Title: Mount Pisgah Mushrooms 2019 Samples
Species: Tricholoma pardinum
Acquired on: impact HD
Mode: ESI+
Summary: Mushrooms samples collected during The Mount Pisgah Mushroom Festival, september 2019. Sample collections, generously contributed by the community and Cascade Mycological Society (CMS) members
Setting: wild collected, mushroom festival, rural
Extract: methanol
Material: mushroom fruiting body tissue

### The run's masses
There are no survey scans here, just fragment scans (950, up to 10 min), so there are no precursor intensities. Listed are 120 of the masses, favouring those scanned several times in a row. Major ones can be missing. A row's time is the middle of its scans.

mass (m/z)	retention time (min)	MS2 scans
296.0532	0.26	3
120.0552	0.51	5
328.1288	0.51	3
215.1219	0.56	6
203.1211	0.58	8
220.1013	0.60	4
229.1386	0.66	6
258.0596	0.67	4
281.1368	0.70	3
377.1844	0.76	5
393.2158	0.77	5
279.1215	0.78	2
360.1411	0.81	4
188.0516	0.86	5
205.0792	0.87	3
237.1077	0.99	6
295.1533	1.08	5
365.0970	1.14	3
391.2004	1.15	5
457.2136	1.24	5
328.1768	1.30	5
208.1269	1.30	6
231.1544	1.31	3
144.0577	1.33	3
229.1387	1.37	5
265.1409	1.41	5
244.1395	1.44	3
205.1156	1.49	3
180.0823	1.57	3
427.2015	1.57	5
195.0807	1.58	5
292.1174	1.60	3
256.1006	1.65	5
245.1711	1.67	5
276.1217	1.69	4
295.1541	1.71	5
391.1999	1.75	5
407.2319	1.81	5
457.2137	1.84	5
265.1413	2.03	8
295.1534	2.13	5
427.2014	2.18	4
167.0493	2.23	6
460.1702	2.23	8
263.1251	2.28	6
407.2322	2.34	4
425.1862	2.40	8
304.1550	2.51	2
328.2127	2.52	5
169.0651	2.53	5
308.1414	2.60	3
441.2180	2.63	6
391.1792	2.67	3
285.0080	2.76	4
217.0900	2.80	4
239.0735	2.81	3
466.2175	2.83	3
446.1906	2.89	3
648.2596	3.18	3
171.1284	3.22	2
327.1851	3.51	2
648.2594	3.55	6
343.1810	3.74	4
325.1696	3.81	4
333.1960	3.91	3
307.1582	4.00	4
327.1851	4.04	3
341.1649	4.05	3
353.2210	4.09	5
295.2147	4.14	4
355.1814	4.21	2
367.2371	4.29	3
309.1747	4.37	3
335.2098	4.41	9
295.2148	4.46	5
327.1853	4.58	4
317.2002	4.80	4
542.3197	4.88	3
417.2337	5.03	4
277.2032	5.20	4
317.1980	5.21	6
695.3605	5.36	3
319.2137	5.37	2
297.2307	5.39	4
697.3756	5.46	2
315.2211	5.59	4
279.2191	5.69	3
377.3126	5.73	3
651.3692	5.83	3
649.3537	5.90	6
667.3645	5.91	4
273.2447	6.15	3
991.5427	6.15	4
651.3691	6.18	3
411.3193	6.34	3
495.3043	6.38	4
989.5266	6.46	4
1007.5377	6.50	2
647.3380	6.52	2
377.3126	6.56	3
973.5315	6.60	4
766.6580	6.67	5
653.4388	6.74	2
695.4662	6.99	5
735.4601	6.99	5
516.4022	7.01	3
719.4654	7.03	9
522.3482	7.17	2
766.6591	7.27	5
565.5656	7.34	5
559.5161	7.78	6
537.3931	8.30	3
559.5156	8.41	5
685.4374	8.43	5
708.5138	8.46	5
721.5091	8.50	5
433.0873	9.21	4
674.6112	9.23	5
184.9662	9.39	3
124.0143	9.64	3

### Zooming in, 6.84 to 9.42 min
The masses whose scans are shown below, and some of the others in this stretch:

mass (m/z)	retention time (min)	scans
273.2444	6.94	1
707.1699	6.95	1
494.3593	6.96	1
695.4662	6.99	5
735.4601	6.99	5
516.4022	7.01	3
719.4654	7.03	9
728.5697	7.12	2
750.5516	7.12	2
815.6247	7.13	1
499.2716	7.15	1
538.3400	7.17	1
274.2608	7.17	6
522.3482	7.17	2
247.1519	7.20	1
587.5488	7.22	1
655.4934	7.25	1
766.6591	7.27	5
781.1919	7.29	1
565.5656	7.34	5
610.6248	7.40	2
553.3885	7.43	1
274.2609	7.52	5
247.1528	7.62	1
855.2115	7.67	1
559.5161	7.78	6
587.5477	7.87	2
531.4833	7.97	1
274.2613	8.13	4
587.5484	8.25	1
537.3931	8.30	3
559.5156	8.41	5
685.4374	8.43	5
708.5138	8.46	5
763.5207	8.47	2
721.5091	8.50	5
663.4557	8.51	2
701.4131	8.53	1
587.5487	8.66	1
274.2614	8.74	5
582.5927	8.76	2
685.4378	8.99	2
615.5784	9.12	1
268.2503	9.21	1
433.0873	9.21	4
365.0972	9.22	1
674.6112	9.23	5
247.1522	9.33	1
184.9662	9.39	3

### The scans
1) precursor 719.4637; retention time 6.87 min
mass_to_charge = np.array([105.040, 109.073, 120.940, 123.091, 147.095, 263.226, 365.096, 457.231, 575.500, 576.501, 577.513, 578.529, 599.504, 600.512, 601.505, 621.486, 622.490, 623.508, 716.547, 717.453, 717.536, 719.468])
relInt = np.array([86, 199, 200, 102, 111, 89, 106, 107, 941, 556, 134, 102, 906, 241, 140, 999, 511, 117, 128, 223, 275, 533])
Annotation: Neutral losses: H3PO4 to 621.486. Small ions: 123.091 C7H11N2+.

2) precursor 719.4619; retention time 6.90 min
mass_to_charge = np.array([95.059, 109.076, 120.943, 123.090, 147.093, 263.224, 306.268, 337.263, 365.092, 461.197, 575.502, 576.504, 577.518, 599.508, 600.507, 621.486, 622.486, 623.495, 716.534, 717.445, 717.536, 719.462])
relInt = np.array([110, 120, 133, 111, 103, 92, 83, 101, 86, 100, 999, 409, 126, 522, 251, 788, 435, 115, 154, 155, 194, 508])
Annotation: The ion is C39H69NaO8P+. This scan alone may not settle the call.

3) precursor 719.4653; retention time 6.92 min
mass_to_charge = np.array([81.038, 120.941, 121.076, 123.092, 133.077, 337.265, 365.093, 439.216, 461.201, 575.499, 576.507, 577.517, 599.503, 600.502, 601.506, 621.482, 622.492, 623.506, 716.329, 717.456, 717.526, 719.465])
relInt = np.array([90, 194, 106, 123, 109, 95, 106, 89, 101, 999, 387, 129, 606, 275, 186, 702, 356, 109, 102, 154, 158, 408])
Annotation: The ion is C39H69NaO8P+. This scan alone may not settle the call.

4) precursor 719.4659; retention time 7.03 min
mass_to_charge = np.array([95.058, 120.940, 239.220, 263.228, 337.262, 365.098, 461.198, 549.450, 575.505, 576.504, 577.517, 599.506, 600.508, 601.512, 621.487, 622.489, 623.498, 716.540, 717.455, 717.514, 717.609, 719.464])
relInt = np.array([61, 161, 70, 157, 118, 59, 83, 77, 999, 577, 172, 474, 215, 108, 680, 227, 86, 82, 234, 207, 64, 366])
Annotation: Likely formula C39H69O8P ([M+Na]+, ion C39H69NaO8P+). Likely class: Glycerophospholipids. This scan alone may not settle the call.
Assigned peaks:
  719.464: C39H69NaO8P+ (precursor)
  623.498: C39H68NaO4+ loss of HO4P
  621.487: C39H66NaO4+ loss of H3PO4
  577.517: C37H69O4+ loss of C2NaO4P
  575.505: C37H67O4+ loss of C2H2NaO4P

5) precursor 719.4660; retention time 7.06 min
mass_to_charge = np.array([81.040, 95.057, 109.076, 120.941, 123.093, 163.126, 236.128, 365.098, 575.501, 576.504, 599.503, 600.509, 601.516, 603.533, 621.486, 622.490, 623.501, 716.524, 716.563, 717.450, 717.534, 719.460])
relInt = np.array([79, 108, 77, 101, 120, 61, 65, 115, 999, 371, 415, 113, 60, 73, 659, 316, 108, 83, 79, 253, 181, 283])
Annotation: Ion formula probably C39H69NaO8P+. Likely class: Glycerophospholipids. This scan alone may not settle the call.
Assigned peaks:
  719.460: C39H69NaO8P+ (precursor)
  623.501: C39H68NaO4+ loss of HO4P
  621.486: C39H66NaO4+ loss of H3PO4
  599.503: C37H68NaO4+ loss of C2HO4P

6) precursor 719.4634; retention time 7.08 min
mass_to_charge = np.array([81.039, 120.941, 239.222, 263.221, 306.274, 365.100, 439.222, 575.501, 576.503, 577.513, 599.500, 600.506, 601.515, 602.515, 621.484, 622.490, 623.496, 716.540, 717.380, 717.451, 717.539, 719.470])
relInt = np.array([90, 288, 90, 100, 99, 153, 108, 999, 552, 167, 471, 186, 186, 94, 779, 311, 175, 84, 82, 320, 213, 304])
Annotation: Ion formula probably C39H69NaO8P+. This scan alone may not settle the call.

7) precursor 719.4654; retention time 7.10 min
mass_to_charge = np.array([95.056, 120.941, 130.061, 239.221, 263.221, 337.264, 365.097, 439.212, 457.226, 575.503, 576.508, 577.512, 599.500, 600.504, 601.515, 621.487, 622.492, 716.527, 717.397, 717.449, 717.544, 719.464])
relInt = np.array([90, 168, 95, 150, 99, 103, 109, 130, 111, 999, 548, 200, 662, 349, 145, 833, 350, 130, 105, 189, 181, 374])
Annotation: Likely formula C39H69O8P ([M+Na]+, ion C39H69NaO8P+). Likely class: Glycerophospholipids. This scan alone may not settle the call.
Assigned peaks:
  719.464: C39H69NaO8P+ (precursor)
  621.487: C39H66NaO4+ loss of H3PO4
  599.500: C37H68NaO4+ loss of C2HO4P
  263.221: C14H31O4+

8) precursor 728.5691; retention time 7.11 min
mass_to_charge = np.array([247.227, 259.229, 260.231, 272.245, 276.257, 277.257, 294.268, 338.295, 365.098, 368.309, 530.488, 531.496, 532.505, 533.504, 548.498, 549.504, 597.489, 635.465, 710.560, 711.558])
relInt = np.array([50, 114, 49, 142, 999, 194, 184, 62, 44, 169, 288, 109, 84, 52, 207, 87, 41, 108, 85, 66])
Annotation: Ion formula probably C41H78NO9+. This scan alone may not settle the call. Much of the strong signal is not assigned to this ion.

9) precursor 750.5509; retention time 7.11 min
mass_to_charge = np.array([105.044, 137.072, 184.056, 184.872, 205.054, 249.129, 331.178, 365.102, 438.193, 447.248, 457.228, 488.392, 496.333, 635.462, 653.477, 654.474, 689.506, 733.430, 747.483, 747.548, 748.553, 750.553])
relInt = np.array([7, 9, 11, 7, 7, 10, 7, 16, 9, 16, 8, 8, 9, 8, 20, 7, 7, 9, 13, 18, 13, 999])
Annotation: Ion formula probably C41H77NNaO9+. This scan alone may not settle the call.

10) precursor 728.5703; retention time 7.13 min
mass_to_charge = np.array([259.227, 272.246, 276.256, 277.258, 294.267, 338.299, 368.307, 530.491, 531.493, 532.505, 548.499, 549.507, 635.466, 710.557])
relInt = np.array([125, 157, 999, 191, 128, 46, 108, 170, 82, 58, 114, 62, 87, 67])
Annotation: Ion formula probably C41H78NO9+. This scan alone may not settle the call. Much of the strong signal is not assigned to this ion.

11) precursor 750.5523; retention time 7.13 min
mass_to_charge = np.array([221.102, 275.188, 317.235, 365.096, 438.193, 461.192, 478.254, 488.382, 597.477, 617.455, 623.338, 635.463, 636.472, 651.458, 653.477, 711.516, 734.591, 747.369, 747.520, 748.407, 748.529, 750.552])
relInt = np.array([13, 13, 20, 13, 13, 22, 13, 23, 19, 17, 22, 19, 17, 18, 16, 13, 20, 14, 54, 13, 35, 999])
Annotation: Ion formula probably C43H76NO9+. This scan alone may not settle the call.

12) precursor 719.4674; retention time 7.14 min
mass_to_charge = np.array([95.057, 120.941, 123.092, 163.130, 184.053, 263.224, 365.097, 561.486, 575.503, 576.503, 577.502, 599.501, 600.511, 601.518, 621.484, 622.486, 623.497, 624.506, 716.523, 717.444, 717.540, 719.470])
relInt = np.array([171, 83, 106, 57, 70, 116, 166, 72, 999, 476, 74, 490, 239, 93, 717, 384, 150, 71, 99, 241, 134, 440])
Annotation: Likely formula C39H69O8P ([M+Na]+, ion C39H69NaO8P+). Likely class: Glycerophospholipids. This scan alone may not settle the call.
Assigned peaks:
  719.470: C39H69NaO8P+ (precursor)
  621.484: C39H66NaO4+ loss of H3PO4
  599.501: C37H68NaO4+ loss of C2HO4P

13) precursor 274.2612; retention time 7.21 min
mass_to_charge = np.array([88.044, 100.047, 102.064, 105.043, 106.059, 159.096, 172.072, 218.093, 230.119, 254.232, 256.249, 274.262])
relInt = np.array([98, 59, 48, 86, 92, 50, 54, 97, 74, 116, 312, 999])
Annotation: Neutral losses: H2O to 256.249.

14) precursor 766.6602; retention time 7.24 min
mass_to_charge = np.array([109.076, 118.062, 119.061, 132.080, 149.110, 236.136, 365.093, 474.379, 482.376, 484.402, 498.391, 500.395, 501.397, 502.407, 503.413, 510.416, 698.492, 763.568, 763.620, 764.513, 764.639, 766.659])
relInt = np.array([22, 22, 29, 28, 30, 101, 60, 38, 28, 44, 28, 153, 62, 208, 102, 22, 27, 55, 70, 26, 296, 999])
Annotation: Small ions: 119.061 C7H7N2+, 109.076 C6H9N2+.

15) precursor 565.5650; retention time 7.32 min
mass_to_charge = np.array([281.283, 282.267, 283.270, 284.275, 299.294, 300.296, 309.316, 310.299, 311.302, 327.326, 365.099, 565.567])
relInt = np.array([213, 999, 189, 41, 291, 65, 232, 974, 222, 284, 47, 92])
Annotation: Formula candidates: C36H73N2O2+, score 0.13.

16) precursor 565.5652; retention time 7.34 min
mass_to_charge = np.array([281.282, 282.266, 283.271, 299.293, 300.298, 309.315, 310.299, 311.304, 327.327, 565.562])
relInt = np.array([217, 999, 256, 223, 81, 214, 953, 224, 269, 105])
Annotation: Formula candidates: C36H73N2O2+, score 0.32.

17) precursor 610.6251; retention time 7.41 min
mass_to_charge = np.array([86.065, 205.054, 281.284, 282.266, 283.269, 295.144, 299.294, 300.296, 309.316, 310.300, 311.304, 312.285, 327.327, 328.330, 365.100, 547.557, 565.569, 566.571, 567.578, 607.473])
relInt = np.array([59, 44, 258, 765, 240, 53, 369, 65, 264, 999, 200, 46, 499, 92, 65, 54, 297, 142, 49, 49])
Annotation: Formula candidates: C38H80N3O2+, score 0.48.

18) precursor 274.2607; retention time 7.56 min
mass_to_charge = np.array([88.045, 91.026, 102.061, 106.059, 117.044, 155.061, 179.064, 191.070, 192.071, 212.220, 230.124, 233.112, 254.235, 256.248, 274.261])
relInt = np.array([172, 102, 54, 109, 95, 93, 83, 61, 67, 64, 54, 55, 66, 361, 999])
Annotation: Neutral losses: H2O to 256.248.

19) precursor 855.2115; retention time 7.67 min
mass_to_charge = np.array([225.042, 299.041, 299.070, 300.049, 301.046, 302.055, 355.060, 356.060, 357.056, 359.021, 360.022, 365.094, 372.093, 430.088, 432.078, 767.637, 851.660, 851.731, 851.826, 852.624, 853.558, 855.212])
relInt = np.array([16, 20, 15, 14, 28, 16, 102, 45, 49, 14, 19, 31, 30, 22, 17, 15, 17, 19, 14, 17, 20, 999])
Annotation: Ion formula probably C42H40NaO18+.
Assigned peaks:
  855.212: C42H40NaO18+ (precursor)
  359.021: C11H12NaO12+
  302.055: C17H11NaO4+•
  301.046: C17H10NaO4+
  300.049: C12H12O9+•
  299.070: C20H11O3+
  299.041: C12H11O9+

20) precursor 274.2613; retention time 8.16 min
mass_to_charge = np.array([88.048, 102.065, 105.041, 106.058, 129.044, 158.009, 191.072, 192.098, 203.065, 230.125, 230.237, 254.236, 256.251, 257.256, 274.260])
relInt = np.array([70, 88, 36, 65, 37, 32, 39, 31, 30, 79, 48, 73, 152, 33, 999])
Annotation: Neutral losses: H2O to 256.251.

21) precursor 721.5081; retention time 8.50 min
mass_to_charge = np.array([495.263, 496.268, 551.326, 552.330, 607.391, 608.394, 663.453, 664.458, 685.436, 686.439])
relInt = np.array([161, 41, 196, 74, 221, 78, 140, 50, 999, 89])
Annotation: Ion formula probably C44H70N2O4P+. Another ion of the same compound would help confirm this. Much of the strong signal is not assigned to this ion.

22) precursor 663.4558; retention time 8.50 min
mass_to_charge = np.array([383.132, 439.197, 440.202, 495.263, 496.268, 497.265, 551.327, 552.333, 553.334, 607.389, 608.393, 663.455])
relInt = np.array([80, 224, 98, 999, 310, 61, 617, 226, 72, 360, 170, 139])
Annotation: Ion formula probably C42H64O4P+. Another ion of the same compound would help confirm this.

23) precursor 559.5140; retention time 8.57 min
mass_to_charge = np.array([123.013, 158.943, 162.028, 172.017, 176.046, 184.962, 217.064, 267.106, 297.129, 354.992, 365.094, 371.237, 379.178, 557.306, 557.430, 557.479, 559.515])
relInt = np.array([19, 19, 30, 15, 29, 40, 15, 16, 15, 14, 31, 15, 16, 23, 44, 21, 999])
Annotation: Likely inorganic or metal-containing ion. This scan alone may not settle the call.

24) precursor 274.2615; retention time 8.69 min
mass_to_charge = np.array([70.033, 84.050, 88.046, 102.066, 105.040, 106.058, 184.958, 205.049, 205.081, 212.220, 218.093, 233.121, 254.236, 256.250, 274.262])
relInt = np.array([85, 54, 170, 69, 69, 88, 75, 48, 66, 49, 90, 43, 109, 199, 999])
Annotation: Neutral losses: H2O to 256.250. Small ions: 102.066 C3H8N3O+.

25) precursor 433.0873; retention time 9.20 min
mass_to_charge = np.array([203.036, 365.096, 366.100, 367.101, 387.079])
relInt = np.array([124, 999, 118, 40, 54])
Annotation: Formula candidates: C18H22N2NaO5S2+, score 0.23.

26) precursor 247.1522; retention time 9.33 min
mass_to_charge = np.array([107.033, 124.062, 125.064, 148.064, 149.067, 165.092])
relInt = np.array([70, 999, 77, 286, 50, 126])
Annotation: Small ions: 107.033 C3H7O4+.

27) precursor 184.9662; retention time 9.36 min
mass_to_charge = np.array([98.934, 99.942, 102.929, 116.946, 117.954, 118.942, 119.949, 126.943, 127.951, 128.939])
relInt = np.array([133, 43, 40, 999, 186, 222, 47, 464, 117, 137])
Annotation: Likely inorganic or metal-containing ion.

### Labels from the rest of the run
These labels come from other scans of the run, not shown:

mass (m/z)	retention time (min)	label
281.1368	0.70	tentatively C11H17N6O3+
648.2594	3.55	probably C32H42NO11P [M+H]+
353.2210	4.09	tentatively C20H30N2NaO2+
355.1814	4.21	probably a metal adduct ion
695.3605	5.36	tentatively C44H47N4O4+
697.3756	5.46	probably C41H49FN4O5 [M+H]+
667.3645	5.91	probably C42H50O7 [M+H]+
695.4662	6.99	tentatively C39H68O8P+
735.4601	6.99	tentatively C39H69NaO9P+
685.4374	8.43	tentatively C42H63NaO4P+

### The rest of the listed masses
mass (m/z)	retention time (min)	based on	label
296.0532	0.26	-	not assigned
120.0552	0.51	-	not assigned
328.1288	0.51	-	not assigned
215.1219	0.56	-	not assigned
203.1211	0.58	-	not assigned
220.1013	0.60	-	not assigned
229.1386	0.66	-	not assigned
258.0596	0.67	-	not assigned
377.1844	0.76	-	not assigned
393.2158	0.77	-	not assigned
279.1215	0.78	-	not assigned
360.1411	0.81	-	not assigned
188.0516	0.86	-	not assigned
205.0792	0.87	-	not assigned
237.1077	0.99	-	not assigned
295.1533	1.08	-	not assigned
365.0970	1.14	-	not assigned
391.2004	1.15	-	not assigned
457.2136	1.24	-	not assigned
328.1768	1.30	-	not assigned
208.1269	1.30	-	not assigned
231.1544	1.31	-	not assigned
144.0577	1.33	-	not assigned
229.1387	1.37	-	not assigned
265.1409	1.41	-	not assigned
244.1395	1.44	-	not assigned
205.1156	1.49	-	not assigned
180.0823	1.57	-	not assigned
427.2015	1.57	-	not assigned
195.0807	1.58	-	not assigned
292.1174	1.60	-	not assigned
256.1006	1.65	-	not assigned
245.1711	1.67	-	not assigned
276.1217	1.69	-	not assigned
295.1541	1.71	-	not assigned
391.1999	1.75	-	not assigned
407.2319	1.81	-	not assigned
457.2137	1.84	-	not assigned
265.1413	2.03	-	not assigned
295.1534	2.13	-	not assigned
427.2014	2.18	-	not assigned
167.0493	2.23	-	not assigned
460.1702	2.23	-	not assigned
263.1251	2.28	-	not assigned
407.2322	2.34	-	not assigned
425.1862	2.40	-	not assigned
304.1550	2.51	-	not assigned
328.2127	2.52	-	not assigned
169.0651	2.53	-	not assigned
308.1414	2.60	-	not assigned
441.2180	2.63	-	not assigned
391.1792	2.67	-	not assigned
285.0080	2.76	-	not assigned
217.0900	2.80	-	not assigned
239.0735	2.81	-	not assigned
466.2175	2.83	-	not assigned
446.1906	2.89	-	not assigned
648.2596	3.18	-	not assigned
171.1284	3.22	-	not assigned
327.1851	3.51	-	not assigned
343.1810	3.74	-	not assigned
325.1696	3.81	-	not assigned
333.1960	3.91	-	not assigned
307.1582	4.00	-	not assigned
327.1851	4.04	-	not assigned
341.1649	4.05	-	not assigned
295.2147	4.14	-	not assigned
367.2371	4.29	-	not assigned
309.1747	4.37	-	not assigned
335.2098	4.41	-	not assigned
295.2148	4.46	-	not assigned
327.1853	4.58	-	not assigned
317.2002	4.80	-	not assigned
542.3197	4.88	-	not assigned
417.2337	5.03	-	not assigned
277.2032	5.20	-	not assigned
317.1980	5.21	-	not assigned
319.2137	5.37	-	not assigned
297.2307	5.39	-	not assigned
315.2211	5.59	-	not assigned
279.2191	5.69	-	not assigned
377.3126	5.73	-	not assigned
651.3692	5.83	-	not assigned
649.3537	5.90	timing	probably [M+H-H2O]+ of the molecule that gives 667.3645 (C42H50O7)
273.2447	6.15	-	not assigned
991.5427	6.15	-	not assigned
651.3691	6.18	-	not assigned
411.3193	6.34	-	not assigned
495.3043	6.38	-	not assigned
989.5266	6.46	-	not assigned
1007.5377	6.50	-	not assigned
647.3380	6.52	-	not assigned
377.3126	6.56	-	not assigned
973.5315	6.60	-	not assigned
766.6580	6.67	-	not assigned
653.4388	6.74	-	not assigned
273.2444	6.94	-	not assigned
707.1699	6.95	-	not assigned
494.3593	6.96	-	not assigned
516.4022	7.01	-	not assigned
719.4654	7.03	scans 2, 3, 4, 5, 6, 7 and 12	probably C39H69O8P [M+Na]+
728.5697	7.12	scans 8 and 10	tentatively C41H78NO9+ (the spectrum may be mixed)
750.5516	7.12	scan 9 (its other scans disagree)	tentatively C41H77NNaO9+
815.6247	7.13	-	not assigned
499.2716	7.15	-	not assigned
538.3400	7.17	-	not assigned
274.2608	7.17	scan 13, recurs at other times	not assigned (perhaps background, or a peak's tail)
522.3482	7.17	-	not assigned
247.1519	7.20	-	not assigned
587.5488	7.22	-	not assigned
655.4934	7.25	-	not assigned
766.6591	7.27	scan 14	not assigned
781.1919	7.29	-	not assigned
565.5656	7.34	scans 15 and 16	not assigned
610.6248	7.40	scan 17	not assigned
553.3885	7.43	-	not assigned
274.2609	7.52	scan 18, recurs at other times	not assigned (perhaps background, or a peak's tail)
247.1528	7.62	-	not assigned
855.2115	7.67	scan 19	tentatively C42H40NaO18+
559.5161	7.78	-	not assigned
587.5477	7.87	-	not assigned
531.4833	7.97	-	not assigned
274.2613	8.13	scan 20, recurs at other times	not assigned (perhaps background, or a peak's tail)
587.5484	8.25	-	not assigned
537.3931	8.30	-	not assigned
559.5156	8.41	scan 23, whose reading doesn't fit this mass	not assigned
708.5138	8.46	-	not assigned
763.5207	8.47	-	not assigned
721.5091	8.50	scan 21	tentatively C44H70N2O4P+ (the spectrum may be mixed)
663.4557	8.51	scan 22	tentatively C42H64O4P+
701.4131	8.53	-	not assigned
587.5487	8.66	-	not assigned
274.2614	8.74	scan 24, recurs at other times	not assigned (perhaps background, or a peak's tail)
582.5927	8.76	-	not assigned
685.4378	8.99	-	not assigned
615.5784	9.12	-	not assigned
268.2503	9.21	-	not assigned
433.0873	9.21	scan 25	not assigned
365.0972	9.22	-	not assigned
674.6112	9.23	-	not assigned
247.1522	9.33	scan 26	not assigned
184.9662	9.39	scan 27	probably an inorganic or metal-containing ion
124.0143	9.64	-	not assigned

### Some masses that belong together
- At 5.91 min, 2 masses probably come from one molecule, C42H50O7: 667.3645 [M+H]+ and 649.3537 [M+H-H2O]+.